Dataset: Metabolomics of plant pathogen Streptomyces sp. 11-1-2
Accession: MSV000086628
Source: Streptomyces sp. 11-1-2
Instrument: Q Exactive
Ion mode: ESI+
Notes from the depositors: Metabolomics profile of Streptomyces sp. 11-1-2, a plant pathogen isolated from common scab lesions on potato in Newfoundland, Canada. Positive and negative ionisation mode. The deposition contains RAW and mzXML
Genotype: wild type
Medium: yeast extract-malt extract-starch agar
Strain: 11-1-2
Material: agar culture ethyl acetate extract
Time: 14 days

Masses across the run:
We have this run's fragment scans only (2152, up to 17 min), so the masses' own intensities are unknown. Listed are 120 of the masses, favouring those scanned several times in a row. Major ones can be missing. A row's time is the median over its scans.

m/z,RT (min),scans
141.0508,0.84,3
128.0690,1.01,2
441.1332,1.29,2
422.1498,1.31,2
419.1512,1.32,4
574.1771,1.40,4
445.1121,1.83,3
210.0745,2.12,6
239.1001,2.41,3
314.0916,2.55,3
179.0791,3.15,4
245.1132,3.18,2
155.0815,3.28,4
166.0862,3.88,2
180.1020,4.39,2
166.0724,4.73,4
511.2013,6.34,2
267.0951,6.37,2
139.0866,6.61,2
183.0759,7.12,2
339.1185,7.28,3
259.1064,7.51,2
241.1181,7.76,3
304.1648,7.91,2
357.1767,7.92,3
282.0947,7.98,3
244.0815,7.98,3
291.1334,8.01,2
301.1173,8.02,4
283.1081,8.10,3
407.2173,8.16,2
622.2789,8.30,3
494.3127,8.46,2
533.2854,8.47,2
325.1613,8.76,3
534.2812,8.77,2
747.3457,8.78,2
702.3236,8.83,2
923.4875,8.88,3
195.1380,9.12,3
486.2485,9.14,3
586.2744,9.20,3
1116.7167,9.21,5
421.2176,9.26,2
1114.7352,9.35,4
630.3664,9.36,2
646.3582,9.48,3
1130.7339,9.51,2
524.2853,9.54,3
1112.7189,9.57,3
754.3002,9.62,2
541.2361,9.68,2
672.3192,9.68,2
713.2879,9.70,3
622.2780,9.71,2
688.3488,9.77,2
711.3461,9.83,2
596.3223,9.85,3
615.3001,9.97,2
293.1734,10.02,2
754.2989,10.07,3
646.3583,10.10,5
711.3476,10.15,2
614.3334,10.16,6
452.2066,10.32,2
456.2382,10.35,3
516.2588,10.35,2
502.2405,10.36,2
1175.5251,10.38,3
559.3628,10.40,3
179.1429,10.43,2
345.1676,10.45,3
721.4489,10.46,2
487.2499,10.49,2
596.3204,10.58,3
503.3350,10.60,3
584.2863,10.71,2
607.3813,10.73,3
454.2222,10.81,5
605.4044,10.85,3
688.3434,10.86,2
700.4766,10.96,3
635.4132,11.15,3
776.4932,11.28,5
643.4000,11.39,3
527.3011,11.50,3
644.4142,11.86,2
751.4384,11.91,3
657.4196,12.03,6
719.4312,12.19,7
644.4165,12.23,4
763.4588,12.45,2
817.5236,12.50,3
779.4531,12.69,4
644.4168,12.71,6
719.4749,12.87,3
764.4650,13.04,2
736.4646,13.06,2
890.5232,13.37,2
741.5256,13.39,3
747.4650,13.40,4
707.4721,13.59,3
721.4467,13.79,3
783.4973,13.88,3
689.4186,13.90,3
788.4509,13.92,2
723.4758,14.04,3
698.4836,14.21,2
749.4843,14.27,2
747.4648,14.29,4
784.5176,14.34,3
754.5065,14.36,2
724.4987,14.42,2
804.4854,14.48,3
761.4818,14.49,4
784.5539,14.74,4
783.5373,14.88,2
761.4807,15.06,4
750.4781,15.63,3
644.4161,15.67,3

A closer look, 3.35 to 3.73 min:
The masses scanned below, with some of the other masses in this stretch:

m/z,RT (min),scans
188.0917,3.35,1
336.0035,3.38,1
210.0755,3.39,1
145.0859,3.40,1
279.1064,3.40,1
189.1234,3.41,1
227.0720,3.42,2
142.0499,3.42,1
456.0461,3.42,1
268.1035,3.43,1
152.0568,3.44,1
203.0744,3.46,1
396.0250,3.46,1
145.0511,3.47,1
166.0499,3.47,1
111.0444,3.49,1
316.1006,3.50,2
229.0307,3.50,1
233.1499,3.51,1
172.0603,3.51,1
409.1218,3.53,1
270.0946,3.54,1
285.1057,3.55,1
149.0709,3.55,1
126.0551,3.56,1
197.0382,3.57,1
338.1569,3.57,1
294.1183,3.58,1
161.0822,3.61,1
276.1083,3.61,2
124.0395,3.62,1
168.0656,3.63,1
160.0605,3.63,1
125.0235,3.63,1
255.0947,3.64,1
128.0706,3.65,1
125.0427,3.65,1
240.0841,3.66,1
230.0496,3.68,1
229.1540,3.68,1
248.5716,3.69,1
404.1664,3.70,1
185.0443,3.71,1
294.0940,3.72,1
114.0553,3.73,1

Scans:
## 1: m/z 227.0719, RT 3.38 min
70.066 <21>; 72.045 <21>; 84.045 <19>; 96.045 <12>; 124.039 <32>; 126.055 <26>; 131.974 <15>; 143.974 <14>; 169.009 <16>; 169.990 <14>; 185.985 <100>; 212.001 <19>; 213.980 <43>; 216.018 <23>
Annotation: By mass alone: 84.045 C4H6NO+.

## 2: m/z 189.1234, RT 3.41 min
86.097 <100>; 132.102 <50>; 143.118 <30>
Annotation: C8H17N2O3+; most likely C8H16N2O3 as [M+H]+. No structure assigned.
Peak formulas, by exact mass: 143.118: C7H15N2O+; 132.102: C6H14NO2+; 86.097: C5H12N+
Candidates for C8H16N2O3 [M+H]+, with the chance of each: Gly-Ile, CCC(C)C(NC(=O)CN)C(=O)O 0.16; Gly-Leu, CC(C)CC(NC(=O)CN)C(=O)O 0.12; something else 0.72

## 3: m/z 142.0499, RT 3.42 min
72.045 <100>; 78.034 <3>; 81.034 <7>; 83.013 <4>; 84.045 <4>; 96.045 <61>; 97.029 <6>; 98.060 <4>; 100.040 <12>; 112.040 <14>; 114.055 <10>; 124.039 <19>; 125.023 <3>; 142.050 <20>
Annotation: Ion formula C6H8NO3+; adduct and structure open.
Peak formulas, by exact mass: 142.050: C6H8NO3+ (precursor); 124.039: C6H6NO2+; 114.055: C5H8NO2+; 112.040: C5H6NO2+; 100.040: C4H6NO2+; 98.060: C5H8NO+; 97.029: C5H5O2+; 96.045: C5H6NO+; 83.013: C4H3O2+; 81.034: C5H5O+; 72.045: C3H6NO+

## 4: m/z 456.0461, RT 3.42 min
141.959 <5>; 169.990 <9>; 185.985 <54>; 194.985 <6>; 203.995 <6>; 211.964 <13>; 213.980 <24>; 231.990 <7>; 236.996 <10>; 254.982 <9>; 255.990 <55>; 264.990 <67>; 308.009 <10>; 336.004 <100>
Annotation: Reads as iron adduct ion (FeC16H20N2O10+).

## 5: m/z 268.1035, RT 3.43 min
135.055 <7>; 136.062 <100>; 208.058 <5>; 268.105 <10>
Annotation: Losses from the precursor: C5H8O4 to 136.062. By mass alone: 136.062 C5H6N5+. Tentative formulas, best first: C10H14N5O4+ 0.16.

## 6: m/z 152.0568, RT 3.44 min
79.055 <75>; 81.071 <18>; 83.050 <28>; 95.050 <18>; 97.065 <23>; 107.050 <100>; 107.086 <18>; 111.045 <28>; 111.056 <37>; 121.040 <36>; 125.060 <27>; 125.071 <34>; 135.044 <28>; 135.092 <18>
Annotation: Ion formula probably C5H6N5O+. Some main peaks are unassigned, so the spectrum may be mixed.

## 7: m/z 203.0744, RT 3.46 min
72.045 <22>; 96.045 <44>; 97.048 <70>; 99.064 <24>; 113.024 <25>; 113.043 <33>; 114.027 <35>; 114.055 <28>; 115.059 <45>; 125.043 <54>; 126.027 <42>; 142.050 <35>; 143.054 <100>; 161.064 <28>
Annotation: Ion formula C8H12NO5+; adduct and structure open. The selected precursor is its M+1 isotope peak.

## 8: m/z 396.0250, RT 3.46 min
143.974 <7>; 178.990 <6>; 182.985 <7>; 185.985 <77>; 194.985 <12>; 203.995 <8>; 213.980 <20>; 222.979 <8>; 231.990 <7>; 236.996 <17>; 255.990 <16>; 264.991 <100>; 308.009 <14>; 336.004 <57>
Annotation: Reads as iron adduct ion (FeC14H16N2O8+).

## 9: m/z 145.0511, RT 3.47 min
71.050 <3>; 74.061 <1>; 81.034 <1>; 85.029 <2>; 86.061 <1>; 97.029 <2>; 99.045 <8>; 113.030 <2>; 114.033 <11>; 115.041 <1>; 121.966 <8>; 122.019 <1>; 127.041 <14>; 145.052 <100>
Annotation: Losses from the precursor: H2O to 127.041, C2H4O2 to 85.029, C2H2O3 to 71.050. By mass alone: 99.045 C5H7O2+, 97.029 C5H5O2+, 85.029 C4H5O2+.

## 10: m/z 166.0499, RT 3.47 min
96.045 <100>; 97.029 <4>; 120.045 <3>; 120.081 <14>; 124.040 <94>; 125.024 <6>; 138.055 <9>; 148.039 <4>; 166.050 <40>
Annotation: Ion formula C8H8NO3+; adduct and structure open.
Peak formulas, by exact mass: 166.050: C8H8NO3+ (precursor); 148.039: C8H6NO2+; 138.055: C7H8NO2+; 125.024: C6H5O3+; 124.040: C6H6NO2+; 97.029: C5H5O2+; 96.045: C5H6NO+

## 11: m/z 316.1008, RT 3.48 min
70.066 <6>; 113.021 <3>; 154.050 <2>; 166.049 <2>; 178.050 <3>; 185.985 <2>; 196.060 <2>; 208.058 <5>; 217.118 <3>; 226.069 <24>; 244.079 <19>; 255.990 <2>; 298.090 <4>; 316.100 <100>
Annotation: Level 3: C11H19NO8 | [M+Na]+ | N-Acetylmuramic Acid or isomer | CC(O)=NC1C(O)OC(CO)C(O)C1OC(C)C(=O)O.
Peak formulas, by exact mass: 316.100: C11H19NNaO8+ (precursor); 298.090: C11H17NNaO7+; 244.079: C8H15NNaO6+; 226.069: C8H13NNaO5+; 208.058: C8H11NNaO4+; 166.049: C8H8NO3+; 113.021: C3H6NaO3+

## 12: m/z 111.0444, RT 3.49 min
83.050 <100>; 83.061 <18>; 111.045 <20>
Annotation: C6H7O2+; most likely C6H6O2 as [M+H]+. No structure assigned.
Peak formulas, by exact mass: 111.045: C6H7O2+ (precursor); 83.050: C5H7O+
Candidates for C6H6O2 [M+H]+, with the chance of each: 5-Methylfurfural, Cc1ccc(C=O)o1 0.24; 2-Furanacetaldehyde, O=CCc1ccco1 0.06; Hydroquinone, Oc1ccc(O)cc1 0.05; Resorcinol, Oc1cccc(O)c1 0.03; 4-methylfuran-2-carbaldehyde, Cc1coc(C=O)c1 0.03; something else 0.59

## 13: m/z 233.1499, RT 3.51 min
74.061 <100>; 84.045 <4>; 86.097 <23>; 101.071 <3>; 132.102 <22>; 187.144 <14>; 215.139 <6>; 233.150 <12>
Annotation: C10H21N2O4+; most likely C10H20N2O4 as [M+H]+. No structure assigned. Likely class: Carboxylic acids and derivatives.
Peak formulas, by exact mass: 233.150: C10H21N2O4+ (precursor); 215.139: C10H19N2O3+; 187.144: C9H19N2O2+; 132.102: C6H14NO2+; 86.097: C5H12N+; 74.061: C3H8NO+

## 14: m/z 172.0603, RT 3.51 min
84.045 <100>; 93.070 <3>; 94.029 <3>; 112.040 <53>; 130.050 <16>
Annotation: Ion formula C7H10NO4+; adduct and structure open.
Peak formulas, by exact mass: 130.050: C5H8NO3+; 112.040: C5H6NO2+; 84.045: C4H6NO+

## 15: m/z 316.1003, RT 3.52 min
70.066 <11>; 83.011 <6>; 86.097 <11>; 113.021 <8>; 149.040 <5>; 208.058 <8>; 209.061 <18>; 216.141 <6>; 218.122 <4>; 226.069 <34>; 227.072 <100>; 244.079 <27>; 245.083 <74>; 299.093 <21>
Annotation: Ion formula C11H19NNaO8+; adduct and structure open.

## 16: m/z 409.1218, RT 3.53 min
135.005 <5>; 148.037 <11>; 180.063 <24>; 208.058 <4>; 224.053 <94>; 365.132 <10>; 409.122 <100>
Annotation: Losses from the precursor: CO2 to 365.132. Tentative formulas, best first: C16H22N2NaO9+ 0.67. If right, neutral C16H22N2O9, [M+Na]+. Under C16H22N2NaO9+: peaks explained: 365.132 C15H22N2NaO7+, 224.053 C8H11NNaO5+, 208.058 C8H11NNaO4+, 180.063 C7H11NNaO3+, 148.037 C6H7NNaO2+, 135.005 C5H4NaO3+.

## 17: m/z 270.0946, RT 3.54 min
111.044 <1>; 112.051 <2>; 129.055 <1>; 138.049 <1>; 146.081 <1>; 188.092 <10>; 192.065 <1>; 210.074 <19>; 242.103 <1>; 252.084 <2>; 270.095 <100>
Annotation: C10H17NNaO6+; most likely C10H17NO6 as [M+Na]+. No structure assigned.
Peak formulas, by exact mass: 270.095: C10H17NNaO6+ (precursor); 252.084: C10H15NNaO5+; 210.074: C8H13NNaO4+; 188.092: C8H14NO4+; 146.081: C6H12NO3+; 111.044: C6H7O2+

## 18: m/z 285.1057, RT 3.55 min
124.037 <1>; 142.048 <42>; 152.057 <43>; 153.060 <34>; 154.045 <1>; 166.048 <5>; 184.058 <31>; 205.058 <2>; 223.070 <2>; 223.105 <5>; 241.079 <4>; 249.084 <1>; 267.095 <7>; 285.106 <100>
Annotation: C10H18N2NaO6+; most likely C10H18N2O6 as [M+Na]+. No structure assigned. Likely class: Carboxylic acids and derivatives.
Peak formulas, by exact mass: 285.106: C10H18N2NaO6+ (precursor); 267.095: C10H16N2NaO5+; 241.079: C8H14N2NaO5+; 223.105: C9H16N2NaO3+; 223.070: C8H12N2NaO4+; 184.058: C6H11NNaO4+; 166.048: C6H9NNaO3+; 142.048: C4H9NNaO3+
Candidates for C10H18N2O6 [M+Na]+, with the chance of each: CC(=O)NC(C(=O)NC(C(=O)O)C(C)O)C(C)O (in silico) 0.13; something else 0.87

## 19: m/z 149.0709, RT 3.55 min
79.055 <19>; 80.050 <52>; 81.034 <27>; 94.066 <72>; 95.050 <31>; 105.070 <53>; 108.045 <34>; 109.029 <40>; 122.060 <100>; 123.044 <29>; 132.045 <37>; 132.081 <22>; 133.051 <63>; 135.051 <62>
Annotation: Ion formula C8H9N2O+; adduct and structure open.
Peak formulas, by exact mass: 132.045: C8H6NO+; 122.060: C7H8NO+; 108.045: C6H6NO+; 95.050: C6H7O+; 94.066: C6H8N+; 81.034: C5H5O+; 80.050: C5H6N+; 79.055: C6H7+

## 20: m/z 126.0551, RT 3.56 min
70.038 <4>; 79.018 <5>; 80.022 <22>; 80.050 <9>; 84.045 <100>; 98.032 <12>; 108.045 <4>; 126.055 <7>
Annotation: Ion formula C6H8NO2+; adduct and structure open.
Peak formulas, by exact mass: 126.055: C6H8NO2+ (precursor); 84.045: C4H6NO+; 80.050: C5H6N+; 79.018: C5H3O+

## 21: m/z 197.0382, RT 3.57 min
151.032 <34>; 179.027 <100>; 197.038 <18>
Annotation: Ion formula probably C8H9N2O2S+.
Peak formulas, by exact mass: 197.038: C8H9N2O2S+ (precursor); 179.027: C8H7N2OS+; 151.032: C7H7N2S+

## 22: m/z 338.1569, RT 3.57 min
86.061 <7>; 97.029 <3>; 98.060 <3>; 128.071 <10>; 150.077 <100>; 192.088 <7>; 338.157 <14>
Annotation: C13H20N7O4+; most likely C13H19N7O4 as [M+H]+. No structure assigned. Likely class: Purine nucleosides.
Peak formulas, by exact mass: 338.157: C13H20N7O4+ (precursor); 192.088: C8H10N5O+; 150.077: C6H8N5+; 128.071: C6H10NO2+; 86.061: C4H8NO+

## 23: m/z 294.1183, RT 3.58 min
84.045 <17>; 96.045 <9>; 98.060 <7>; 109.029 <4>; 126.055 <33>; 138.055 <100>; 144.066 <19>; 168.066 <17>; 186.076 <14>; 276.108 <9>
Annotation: Elutes with scan 11, and together they fit one molecule, C11H19NO8, as [M+Na]+ there and [M+H]+ here. Neutral formula C11H19NO8 ([M+H]+); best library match N-Acetylmuramic Acid, SMILES C1(O)OC(CO)C(O)C(OC(C)C(=O)O)C1N=C(C)O.
Peak formulas, by exact mass: 276.108: C11H18NO7+; 186.076: C8H12NO4+; 168.066: C8H10NO3+; 144.066: C6H10NO3+; 138.055: C7H8NO2+; 126.055: C6H8NO2+; 109.029: C6H5O2+; 98.060: C5H8NO+; 96.045: C5H6NO+; 84.045: C4H6NO+

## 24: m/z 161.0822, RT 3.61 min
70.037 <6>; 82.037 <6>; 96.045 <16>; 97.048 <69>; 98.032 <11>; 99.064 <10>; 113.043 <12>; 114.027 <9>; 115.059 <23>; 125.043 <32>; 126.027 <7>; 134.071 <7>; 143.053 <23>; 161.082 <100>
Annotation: Ion formula probably C8H9N4+. This spectrum alone may not be enough to confirm it. Some main peaks are unassigned, so the spectrum may be mixed.

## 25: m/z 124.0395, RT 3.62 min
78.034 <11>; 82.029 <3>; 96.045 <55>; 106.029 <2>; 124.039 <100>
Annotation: Ion formula C6H6NO2+; adduct and structure open.
Peak formulas, by exact mass: 124.039: C6H6NO2+ (precursor); 96.045: C5H6NO+; 82.029: C4H4NO+; 78.034: C5H4N+

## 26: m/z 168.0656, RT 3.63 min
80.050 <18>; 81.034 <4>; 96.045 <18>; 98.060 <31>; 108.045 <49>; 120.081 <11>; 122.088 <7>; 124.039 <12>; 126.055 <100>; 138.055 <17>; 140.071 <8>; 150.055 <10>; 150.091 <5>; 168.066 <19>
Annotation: Ion formula C8H10NO3+; adduct and structure open.
Peak formulas, by exact mass: 168.066: C8H10NO3+ (precursor); 150.055: C8H8NO2+; 140.071: C7H10NO2+; 138.055: C7H8NO2+; 126.055: C6H8NO2+; 124.039: C6H6NO2+; 108.045: C6H6NO+; 98.060: C5H8NO+; 96.045: C5H6NO+; 81.034: C5H5O+; 80.050: C5H6N+

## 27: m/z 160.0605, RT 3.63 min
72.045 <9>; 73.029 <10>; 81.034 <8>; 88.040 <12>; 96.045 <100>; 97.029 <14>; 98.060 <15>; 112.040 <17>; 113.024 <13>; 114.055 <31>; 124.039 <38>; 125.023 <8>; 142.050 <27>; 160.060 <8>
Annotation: Ion formula C6H10NO4+; adduct and structure open.
Peak formulas, by exact mass: 160.060: C6H10NO4+ (precursor); 142.050: C6H8NO3+; 125.023: C6H5O3+; 124.039: C6H6NO2+; 114.055: C5H8NO2+; 113.024: C5H5O3+; 112.040: C5H6NO2+; 98.060: C5H8NO+; 97.029: C5H5O2+; 96.045: C5H6NO+; 88.040: C3H6NO2+; 81.034: C5H5O+; 73.029: C3H5O2+; 72.045: C3H6NO+

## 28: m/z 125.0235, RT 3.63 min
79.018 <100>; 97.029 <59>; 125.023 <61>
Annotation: C6H5O3+; most likely C6H4O3 as [M+H]+. No structure assigned.
Peak formulas, by exact mass: 125.023: C6H5O3+ (precursor); 97.029: C5H5O2+; 79.018: C5H3O+

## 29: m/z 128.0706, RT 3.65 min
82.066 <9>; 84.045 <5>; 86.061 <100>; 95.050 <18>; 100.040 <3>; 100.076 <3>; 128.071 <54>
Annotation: Ion formula C6H10NO2+; adduct and structure open.
Peak formulas, by exact mass: 128.071: C6H10NO2+ (precursor); 86.061: C4H8NO+; 84.045: C4H6NO+; 82.066: C5H8N+

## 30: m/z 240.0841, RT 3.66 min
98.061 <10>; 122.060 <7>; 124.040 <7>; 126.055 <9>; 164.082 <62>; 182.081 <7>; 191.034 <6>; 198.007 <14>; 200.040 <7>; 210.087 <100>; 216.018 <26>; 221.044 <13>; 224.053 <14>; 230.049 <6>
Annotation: Ion formula probably C9H15NNaO5+. This ion alone may not settle the call.

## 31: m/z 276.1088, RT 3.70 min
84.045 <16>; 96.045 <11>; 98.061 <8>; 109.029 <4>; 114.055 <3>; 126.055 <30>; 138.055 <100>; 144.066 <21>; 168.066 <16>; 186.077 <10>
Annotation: Elutes with scan 23, and the two masses fit one molecule, C11H19NO8, as [M+H]+ there and [M+H-H2O]+ here. [M+H-H2O]+ of C11H19NO8; probably N-Acetylmuramic Acid, CC(=O)NC1C(O)OC(CO)C(O)C1OC(C)C(=O)O or a near isomer.
Peak formulas, by exact mass: 186.077: C8H12NO4+; 168.066: C8H10NO3+; 144.066: C6H10NO3+; 138.055: C7H8NO2+; 126.055: C6H8NO2+; 98.061: C5H8NO+; 96.045: C5H6NO+; 84.045: C4H6NO+
Candidates, with the chance of each: N-Acetylmuramic Acid, CC(=O)NC1C(O)OC(CO)C(O)C1OC(C)C(=O)O as [M+H-H2O]+ 0.44; CC(O)=NC1C2OCC(O2)C(O)C1OC(C)C(=O)O as [M+H]+ 0.13; something else 0.43

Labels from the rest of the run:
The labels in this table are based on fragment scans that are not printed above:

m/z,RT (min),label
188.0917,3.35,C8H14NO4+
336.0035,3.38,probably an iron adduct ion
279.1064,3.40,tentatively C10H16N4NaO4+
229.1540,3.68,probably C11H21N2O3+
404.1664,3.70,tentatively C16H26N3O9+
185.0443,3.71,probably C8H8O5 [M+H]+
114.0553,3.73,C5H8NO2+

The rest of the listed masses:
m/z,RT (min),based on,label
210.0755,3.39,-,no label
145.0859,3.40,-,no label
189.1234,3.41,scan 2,probably C8H16N2O3 [M+H]+
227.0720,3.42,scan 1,no label
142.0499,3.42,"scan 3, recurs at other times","C6H8NO3+ (perhaps background, or a peak's tail)"
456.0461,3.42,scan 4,probably an iron adduct ion
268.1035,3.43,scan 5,no label
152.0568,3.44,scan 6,tentatively C5H6N5O+ (the spectrum may be mixed)
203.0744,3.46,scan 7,perhaps an isotope peak of C8H12NO5+
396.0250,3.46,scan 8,probably an iron adduct ion
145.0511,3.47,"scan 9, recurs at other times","no label (perhaps background, or a peak's tail)"
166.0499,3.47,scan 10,C8H8NO3+
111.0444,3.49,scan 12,probably C6H6O2 [M+H]+
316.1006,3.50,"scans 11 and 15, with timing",probably [M+Na]+ of the molecule that gives 294.1183 (putatively N-Acetylmuramic Acid)
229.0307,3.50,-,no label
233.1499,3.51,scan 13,probably C10H20N2O4 [M+H]+
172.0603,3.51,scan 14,C7H10NO4+
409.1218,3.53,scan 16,no label
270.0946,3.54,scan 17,probably C10H17NO6 [M+Na]+
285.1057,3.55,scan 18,probably C10H18N2O6 [M+Na]+
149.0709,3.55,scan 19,C8H9N2O+
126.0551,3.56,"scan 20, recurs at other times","C6H8NO2+ (perhaps background, or a peak's tail)"
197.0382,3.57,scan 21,tentatively C8H9N2O2S+
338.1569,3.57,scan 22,probably C13H19N7O4 [M+H]+
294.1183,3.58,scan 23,"putatively N-Acetylmuramic Acid, C11H19NO8 [M+H]+"
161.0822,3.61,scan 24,tentatively C8H9N4+ (the spectrum may be mixed)
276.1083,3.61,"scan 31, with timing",probably [M+H-H2O]+ of the molecule that gives 294.1183 (putatively N-Acetylmuramic Acid)
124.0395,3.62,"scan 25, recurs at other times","C6H6NO2+ (perhaps background, or a peak's tail)"
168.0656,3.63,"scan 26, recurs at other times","C8H10NO3+ (perhaps background, or a peak's tail)"
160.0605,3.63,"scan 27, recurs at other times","C6H10NO4+ (perhaps background, or a peak's tail)"
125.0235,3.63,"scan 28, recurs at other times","probably C6H4O3 [M+H]+ (perhaps background, or a peak's tail)"
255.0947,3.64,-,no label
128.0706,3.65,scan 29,C6H10NO2+
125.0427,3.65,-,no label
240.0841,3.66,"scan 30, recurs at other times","tentatively C9H15NNaO5+ (perhaps background, or a peak's tail)"
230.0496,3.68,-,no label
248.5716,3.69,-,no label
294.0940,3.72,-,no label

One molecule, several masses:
- At 3.58 min, 3 masses probably come from one molecule, putatively N-Acetylmuramic Acid (C11H19NO8): 294.1183 [M+H]+, 316.1006 [M+Na]+ and 276.1083 [M+H-H2O]+.